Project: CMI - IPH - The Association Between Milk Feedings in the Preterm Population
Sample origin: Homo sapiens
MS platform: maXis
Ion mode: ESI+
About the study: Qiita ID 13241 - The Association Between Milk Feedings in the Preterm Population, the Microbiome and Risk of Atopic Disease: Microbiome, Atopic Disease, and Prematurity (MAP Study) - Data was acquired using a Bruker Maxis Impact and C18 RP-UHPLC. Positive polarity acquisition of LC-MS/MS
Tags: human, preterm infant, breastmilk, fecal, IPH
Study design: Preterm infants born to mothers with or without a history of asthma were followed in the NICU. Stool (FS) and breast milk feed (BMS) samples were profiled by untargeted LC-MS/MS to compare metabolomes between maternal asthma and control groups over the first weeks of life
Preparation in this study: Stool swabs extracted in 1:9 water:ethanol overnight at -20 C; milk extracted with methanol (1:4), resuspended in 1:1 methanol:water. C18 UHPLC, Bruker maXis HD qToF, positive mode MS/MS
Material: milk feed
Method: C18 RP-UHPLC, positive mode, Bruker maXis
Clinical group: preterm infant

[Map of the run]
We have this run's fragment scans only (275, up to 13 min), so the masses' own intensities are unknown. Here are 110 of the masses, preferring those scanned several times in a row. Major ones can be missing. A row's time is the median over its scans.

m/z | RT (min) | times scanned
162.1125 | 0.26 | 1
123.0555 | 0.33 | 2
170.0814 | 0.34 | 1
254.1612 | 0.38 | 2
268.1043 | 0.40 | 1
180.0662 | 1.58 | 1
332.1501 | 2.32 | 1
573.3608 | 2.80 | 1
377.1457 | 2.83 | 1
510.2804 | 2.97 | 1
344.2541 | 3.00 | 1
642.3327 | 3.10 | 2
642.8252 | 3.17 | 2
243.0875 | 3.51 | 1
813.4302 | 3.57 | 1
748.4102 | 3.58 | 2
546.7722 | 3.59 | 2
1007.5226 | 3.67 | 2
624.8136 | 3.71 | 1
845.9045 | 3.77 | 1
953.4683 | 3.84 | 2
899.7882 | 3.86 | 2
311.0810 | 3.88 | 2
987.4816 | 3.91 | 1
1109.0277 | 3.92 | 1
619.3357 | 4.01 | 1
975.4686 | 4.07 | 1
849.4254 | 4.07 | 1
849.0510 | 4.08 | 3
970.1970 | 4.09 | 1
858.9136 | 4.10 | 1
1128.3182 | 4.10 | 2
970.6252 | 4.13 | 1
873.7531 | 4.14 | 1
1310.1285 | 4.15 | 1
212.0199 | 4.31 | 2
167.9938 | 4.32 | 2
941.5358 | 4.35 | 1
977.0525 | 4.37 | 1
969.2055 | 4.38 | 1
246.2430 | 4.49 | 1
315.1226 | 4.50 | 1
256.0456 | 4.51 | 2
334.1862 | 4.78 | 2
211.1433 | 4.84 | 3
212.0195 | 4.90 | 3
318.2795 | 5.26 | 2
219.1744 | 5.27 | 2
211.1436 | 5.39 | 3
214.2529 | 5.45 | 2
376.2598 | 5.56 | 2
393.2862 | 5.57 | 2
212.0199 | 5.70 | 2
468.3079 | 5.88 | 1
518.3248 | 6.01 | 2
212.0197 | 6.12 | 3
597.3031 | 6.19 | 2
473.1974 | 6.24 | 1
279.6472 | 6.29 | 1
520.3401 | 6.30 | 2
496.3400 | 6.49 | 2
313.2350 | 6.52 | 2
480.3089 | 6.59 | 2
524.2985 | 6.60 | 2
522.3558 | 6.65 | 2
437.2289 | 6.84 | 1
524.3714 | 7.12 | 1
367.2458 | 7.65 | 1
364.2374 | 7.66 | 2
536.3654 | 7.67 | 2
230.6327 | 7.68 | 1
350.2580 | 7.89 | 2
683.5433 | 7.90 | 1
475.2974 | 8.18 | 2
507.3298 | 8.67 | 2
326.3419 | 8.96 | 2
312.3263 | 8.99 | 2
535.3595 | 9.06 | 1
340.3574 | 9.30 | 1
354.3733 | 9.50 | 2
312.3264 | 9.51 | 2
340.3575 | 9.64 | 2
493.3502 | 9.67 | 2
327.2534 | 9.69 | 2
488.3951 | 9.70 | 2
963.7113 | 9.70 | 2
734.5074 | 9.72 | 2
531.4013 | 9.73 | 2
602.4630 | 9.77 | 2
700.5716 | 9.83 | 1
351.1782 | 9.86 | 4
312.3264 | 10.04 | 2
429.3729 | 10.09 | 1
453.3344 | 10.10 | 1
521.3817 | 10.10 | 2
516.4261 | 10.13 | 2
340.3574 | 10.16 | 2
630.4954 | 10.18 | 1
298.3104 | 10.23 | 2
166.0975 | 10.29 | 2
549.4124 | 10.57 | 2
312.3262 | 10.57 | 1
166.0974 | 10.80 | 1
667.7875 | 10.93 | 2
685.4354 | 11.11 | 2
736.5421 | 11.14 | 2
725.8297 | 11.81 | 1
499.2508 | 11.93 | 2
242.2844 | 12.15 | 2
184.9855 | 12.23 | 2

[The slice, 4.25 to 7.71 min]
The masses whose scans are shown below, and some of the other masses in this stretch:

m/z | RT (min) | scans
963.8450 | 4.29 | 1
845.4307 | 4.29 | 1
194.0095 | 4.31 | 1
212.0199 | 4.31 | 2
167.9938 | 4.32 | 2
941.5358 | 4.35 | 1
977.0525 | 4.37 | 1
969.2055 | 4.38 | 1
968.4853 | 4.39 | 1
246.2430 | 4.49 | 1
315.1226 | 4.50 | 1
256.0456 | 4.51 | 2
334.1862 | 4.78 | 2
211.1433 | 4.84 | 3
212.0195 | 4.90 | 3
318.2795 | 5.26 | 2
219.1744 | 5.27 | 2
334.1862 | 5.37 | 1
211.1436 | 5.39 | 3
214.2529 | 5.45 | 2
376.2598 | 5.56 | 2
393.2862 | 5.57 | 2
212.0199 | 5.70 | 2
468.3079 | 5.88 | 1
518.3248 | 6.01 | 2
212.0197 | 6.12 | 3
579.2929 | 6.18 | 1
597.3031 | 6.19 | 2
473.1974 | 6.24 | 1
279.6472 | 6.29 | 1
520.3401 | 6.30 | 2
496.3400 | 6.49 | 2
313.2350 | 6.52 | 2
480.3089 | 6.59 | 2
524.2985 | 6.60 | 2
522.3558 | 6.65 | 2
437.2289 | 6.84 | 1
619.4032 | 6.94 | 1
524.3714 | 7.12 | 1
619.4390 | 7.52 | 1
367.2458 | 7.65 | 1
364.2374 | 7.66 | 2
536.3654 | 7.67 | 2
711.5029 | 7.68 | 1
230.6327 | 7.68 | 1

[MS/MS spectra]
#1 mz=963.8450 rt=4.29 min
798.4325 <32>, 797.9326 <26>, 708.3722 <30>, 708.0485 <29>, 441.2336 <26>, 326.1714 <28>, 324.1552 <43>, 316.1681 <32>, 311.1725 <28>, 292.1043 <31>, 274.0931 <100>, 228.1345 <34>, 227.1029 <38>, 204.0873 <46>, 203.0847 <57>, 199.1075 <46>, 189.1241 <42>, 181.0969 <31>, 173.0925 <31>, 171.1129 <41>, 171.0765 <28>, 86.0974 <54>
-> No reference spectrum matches. No formula scored well. Low-mass fragments fit 173.0925 C7H13N2O3+, 171.0765 C7H11N2O3+.

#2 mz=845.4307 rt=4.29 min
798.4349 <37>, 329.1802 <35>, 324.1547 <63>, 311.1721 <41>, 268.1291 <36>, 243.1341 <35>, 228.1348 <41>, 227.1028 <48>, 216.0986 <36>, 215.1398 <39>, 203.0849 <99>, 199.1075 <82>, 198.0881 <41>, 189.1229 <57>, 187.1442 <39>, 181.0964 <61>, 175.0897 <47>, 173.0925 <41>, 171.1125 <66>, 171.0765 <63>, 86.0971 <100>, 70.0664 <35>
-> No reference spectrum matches. No formula scored well. Low-mass fragments fit 173.0925 C7H13N2O3+, 171.0765 C7H11N2O3+, 86.0971 C5H12N+.

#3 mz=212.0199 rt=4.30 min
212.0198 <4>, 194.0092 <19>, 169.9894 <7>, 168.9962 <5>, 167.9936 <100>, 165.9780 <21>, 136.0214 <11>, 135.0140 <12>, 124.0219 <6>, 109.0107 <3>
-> Likely 2-(1,3-benzothiazol-2-ylsulfanyl)ethanol, OCCSc1nc2ccccc2s1 (C9H9NOS2, [M+H]+).
Candidates for C9H9NOS2 [M+H]+, with the chance of each: 73% 2-(1,3-benzothiazol-2-ylsulfanyl)ethanol, OCCSc1nc2ccccc2s1 | 3% 1-(1,3-benzothiazol-2-ylsulfanyl)ethanol, CC(O)Sc1nc2ccccc2s1 | 3% 2-(2,1-benzothiazol-3-ylsulfanyl)ethanol, OCCSc1snc2ccccc12 | 21% something else
Peak assignments: 124.0219 C6H6NS+ | 135.0140 C7H5NS+• | 136.0214 C7H6NS+ | 165.9780 C7H4NS2+ | 167.9936 C7H6NS2+ | 194.0092 C9H8NS2+ | 212.0198 C9H10NOS2+ (precursor)

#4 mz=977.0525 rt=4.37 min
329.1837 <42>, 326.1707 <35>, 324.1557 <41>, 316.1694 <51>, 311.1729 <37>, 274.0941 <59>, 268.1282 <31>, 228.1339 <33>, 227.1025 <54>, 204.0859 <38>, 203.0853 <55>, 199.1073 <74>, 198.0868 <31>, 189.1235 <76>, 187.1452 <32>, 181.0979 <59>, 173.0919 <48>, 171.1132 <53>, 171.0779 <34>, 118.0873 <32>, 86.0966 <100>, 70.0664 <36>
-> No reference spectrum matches. No formula scored well. Low-mass fragments fit 171.1132 C8H15N2O2+, 86.0966 C5H12N+.

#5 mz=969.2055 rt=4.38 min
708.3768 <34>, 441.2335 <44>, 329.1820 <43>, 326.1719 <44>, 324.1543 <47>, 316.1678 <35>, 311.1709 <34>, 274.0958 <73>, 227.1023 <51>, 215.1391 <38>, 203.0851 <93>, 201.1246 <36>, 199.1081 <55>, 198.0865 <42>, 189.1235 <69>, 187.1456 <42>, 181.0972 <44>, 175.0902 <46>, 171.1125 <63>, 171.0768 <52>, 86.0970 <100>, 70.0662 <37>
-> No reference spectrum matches. No formula scored well. Low-mass fragments fit 171.0768 C7H11N2O3+, 86.0970 C5H12N+.

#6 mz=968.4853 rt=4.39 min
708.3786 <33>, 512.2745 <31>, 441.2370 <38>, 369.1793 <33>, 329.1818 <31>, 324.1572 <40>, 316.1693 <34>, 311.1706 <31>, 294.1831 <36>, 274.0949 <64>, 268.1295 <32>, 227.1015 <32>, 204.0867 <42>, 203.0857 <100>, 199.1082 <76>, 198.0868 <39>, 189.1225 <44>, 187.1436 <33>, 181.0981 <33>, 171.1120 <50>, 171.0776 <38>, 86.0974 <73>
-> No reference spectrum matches. No formula scored well.

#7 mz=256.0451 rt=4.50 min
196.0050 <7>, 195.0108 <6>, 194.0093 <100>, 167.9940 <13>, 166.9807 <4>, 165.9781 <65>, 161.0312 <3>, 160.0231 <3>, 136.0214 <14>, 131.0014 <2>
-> Likely 2-[2-(1,3-benzothiazol-2-ylsulfanyl)ethoxy]ethanol, OCCOCCSc1nc2ccccc2s1 (C11H13NO2S2, [M+H]+). Likely class: Benzothiazoles.
Candidates for C11H13NO2S2 [M+H]+, with the chance of each: 79% 2-[2-(1,3-benzothiazol-2-ylsulfanyl)ethoxy]ethanol, OCCOCCSc1nc2ccccc2s1 | 21% something else
Peak assignments: 136.0214 C7H6NS+ | 165.9781 C7H4NS2+ | 167.9940 C7H6NS2+ | 194.0093 C9H8NS2+

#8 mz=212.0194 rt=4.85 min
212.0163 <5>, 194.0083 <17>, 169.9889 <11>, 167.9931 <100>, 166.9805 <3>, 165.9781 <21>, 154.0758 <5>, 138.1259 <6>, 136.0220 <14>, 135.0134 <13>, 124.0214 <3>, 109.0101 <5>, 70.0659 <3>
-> Tentative composition C9H10NOS2+. This spectrum alone may not be enough to confirm it.

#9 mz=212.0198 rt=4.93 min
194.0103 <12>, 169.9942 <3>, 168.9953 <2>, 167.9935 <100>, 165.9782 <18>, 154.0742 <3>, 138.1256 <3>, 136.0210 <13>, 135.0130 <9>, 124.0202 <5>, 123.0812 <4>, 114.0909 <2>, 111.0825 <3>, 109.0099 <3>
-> C9H10NOS2+; most likely C9H9NOS2 as [M+H]+. No structure assigned. This spectrum alone may not be enough to confirm it.
Candidates for C9H9NOS2 [M+H]+, with the chance of each: 51% 2-(1,3-benzothiazol-2-ylsulfanyl)ethanol, OCCSc1nc2ccccc2s1 | 49% something else
Peak assignments: 165.9782 C7H4NS2+ | 167.9935 C7H6NS2+ | 194.0103 C9H8NS2+

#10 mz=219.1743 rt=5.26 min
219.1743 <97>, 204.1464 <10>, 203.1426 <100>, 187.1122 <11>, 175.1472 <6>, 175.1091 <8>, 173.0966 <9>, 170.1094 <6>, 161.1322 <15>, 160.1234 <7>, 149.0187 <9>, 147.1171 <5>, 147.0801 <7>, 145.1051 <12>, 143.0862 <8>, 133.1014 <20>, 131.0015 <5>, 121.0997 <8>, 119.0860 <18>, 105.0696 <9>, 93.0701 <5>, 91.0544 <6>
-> Composition C15H23O+; not identified further. A better scan would help confirm this.

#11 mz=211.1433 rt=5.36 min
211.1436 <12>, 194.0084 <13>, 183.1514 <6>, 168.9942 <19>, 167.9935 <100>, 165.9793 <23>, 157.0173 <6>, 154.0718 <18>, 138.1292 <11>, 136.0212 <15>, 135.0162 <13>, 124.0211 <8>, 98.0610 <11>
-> Tentative composition C11H19N2O2+. A better scan would help confirm this. Some main peaks are unassigned, so the spectrum may be mixed.

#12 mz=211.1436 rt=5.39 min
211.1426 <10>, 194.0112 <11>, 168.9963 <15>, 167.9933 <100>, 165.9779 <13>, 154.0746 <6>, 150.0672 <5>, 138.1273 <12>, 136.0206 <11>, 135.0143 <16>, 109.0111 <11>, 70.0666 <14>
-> Tentative composition C11H19N2O2+. A better scan would help confirm this. Some main peaks are unassigned, so the spectrum may be mixed.

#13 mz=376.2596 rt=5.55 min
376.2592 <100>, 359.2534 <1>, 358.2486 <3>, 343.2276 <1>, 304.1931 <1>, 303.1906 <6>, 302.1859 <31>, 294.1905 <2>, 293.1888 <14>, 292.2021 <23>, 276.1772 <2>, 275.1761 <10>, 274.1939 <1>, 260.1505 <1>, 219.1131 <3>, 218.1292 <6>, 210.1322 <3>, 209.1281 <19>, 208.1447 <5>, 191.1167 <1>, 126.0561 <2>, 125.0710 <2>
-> Composition C21H34N3O3+; not identified further.
Peak assignments: 125.0710 C6H9N2O+ | 126.0561 C6H8NO2+ | 208.1447 C11H18N3O+ | 218.1292 C12H16N3O+ | 219.1131 C12H15N2O2+ | 275.1761 C16H23N2O2+ | 292.2021 C16H26N3O2+ | 293.1888 C19H23N3+• | 376.2592 C21H34N3O3+ (precursor)

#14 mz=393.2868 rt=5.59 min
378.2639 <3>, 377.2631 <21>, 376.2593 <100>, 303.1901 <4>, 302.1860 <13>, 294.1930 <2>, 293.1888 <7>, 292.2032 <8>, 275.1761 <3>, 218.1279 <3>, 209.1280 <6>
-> Composition C21H37N4O3+; not identified further.

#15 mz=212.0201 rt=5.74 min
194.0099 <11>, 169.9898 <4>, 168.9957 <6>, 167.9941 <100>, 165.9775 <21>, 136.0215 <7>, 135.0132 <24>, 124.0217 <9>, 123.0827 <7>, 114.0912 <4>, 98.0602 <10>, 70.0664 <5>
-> Likely 2-(1,3-benzothiazol-2-ylsulfanyl)ethanol, OCCSc1nc2ccccc2s1 (C9H9NOS2, [M+H]+). Likely class: Benzothiazoles.
Candidates for C9H9NOS2 [M+H]+, with the chance of each: 72% 2-(1,3-benzothiazol-2-ylsulfanyl)ethanol, OCCSc1nc2ccccc2s1 | 3% 1-(1,3-benzothiazol-2-ylsulfanyl)ethanol, CC(O)Sc1nc2ccccc2s1 | 3% 2-(2,1-benzothiazol-3-ylsulfanyl)ethanol, OCCSc1snc2ccccc12 | 22% something else
Peak assignments: 98.0602 C5H8NO+ | 124.0217 C6H6NS+ | 136.0215 C7H6NS+ | 167.9941 C7H6NS2+ | 194.0099 C9H8NS2+

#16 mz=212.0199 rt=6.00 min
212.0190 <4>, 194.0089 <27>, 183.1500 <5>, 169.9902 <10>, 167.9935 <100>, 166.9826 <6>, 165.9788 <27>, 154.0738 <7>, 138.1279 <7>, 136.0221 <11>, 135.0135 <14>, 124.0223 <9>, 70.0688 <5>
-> Likely 2-(1,3-benzothiazol-2-ylsulfanyl)ethanol, OCCSc1nc2ccccc2s1 (C9H9NOS2, [M+H]+). Likely class: Benzothiazoles.
Candidates for C9H9NOS2 [M+H]+, with the chance of each: 72% 2-(1,3-benzothiazol-2-ylsulfanyl)ethanol, OCCSc1nc2ccccc2s1 | 3% 1-(1,3-benzothiazol-2-ylsulfanyl)ethanol, CC(O)Sc1nc2ccccc2s1 | 3% 2-(2,1-benzothiazol-3-ylsulfanyl)ethanol, OCCSc1snc2ccccc12 | 22% something else
Peak assignments: 124.0223 C6H6NS+ | 135.0135 C7H5NS+• | 136.0221 C7H6NS+ | 165.9788 C7H4NS2+ | 167.9935 C7H6NS2+ | 194.0089 C9H8NS2+ | 212.0190 C9H10NOS2+ (precursor)

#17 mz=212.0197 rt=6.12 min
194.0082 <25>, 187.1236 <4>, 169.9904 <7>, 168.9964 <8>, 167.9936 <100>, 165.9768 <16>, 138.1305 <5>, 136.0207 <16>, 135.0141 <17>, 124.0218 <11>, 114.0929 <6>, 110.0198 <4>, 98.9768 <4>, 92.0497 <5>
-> C9H10NOS2+; most likely C9H9NOS2 as [M+H]+. No structure assigned. This spectrum alone may not be enough to confirm it.
Candidates for C9H9NOS2 [M+H]+, with the chance of each: 51% 2-(1,3-benzothiazol-2-ylsulfanyl)ethanol, OCCSc1nc2ccccc2s1 | 49% something else
Peak assignments: 92.0497 C6H6N+ | 124.0218 C6H6NS+ | 135.0141 C7H5NS+• | 167.9936 C7H6NS2+

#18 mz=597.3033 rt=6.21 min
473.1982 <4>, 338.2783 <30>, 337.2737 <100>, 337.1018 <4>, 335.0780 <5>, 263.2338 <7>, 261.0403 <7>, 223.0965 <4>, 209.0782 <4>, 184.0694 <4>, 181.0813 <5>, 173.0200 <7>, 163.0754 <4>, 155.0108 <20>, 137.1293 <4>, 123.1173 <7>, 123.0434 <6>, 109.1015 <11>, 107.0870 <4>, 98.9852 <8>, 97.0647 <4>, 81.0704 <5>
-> Composition C27H50O12P+; not identified further.

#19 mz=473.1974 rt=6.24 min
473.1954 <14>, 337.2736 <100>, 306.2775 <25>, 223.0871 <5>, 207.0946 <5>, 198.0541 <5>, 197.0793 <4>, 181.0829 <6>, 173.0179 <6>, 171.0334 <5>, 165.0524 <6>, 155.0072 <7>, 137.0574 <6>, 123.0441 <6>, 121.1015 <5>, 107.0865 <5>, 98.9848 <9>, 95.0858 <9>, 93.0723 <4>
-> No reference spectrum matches. No formula scored well. Low-mass fragments fit 123.0441 C7H7O2+, 121.1015 C9H13+, 95.0858 C7H11+.

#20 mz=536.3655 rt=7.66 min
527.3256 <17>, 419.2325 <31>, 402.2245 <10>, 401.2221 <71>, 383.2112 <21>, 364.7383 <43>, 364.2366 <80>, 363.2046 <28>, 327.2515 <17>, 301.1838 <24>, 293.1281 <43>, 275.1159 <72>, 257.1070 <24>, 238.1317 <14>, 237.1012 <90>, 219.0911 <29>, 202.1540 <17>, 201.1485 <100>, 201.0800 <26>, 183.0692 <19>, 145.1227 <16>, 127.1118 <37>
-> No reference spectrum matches. No formula scored well. Low-mass fragments fit 145.1227 C8H17O2+, 127.1118 C8H15O+.

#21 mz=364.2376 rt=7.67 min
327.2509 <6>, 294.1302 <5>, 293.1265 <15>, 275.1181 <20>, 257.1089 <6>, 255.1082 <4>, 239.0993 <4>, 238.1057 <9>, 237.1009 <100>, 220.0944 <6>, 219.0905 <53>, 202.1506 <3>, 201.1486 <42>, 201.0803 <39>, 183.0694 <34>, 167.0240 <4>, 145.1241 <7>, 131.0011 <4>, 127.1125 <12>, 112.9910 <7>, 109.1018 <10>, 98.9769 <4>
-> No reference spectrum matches. No formula scored well. Low-mass fragments fit 127.1125 C8H15O+, 109.1018 C8H13+.

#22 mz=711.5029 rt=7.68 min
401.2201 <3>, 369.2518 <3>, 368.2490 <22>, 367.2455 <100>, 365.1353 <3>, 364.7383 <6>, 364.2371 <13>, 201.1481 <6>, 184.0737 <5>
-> Composition C38H72NaO10+; not identified further.

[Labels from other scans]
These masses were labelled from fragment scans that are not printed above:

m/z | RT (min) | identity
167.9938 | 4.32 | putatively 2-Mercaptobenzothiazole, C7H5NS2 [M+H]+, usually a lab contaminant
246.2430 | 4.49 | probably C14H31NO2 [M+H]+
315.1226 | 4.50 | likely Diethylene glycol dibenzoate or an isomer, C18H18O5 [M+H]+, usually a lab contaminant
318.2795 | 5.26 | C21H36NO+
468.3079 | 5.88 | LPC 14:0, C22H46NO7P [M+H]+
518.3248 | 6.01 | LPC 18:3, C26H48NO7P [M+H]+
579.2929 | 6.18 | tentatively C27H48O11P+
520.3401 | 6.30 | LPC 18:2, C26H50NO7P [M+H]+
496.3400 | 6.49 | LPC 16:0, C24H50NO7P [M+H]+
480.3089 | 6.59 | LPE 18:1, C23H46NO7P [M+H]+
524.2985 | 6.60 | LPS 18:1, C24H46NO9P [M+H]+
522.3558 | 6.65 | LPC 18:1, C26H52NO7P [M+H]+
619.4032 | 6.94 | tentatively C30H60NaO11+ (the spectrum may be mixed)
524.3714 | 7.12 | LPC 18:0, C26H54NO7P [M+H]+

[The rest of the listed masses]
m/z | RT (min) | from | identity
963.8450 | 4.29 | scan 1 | not assigned
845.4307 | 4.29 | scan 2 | not assigned
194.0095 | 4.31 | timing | probably [M+H-H2O]+ of the molecule that gives 212.0199 (likely 2-(1,3-benzothiazol-2-ylsulfanyl)ethanol), usually a lab contaminant
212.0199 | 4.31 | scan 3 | likely 2-(1,3-benzothiazol-2-ylsulfanyl)ethanol, C9H9NOS2 [M+H]+, usually a lab contaminant
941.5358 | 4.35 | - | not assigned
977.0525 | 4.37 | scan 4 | not assigned
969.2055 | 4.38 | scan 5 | not assigned
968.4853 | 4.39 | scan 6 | not assigned
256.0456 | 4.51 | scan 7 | likely 2-[2-(1,3-benzothiazol-2-ylsulfanyl)ethoxy]ethanol, C11H13NO2S2 [M+H]+, usually a lab contaminant
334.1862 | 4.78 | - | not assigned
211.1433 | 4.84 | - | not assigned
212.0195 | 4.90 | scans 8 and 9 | probably C9H9NOS2 [M+H]+
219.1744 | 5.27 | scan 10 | probably C15H23O+
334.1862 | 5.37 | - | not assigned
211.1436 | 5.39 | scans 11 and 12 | tentatively C11H19N2O2+ (the spectrum may be mixed)
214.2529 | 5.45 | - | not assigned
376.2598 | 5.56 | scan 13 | C21H34N3O3+
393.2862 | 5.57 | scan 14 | probably C21H37N4O3+
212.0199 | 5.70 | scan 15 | likely 2-(1,3-benzothiazol-2-ylsulfanyl)ethanol, C9H9NOS2 [M+H]+, usually a lab contaminant
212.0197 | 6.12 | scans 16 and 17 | likely 2-(1,3-benzothiazol-2-ylsulfanyl)ethanol, C9H9NOS2 [M+H]+, usually a lab contaminant
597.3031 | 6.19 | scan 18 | probably C27H50O12P+
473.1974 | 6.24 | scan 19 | not assigned
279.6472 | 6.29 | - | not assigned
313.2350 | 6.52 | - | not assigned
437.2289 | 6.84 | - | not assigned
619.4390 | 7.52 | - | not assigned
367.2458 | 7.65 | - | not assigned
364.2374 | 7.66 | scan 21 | not assigned
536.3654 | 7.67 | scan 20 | not assigned
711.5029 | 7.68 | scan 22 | probably C38H72NaO10+
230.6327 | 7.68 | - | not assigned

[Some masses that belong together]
- At 4.31 min, 2 masses probably come from one molecule, likely 2-(1,3-benzothiazol-2-ylsulfanyl)ethanol (C9H9NOS2), usually a lab contaminant: 212.0199 [M+H]+ and 194.0095 [M+H-H2O]+.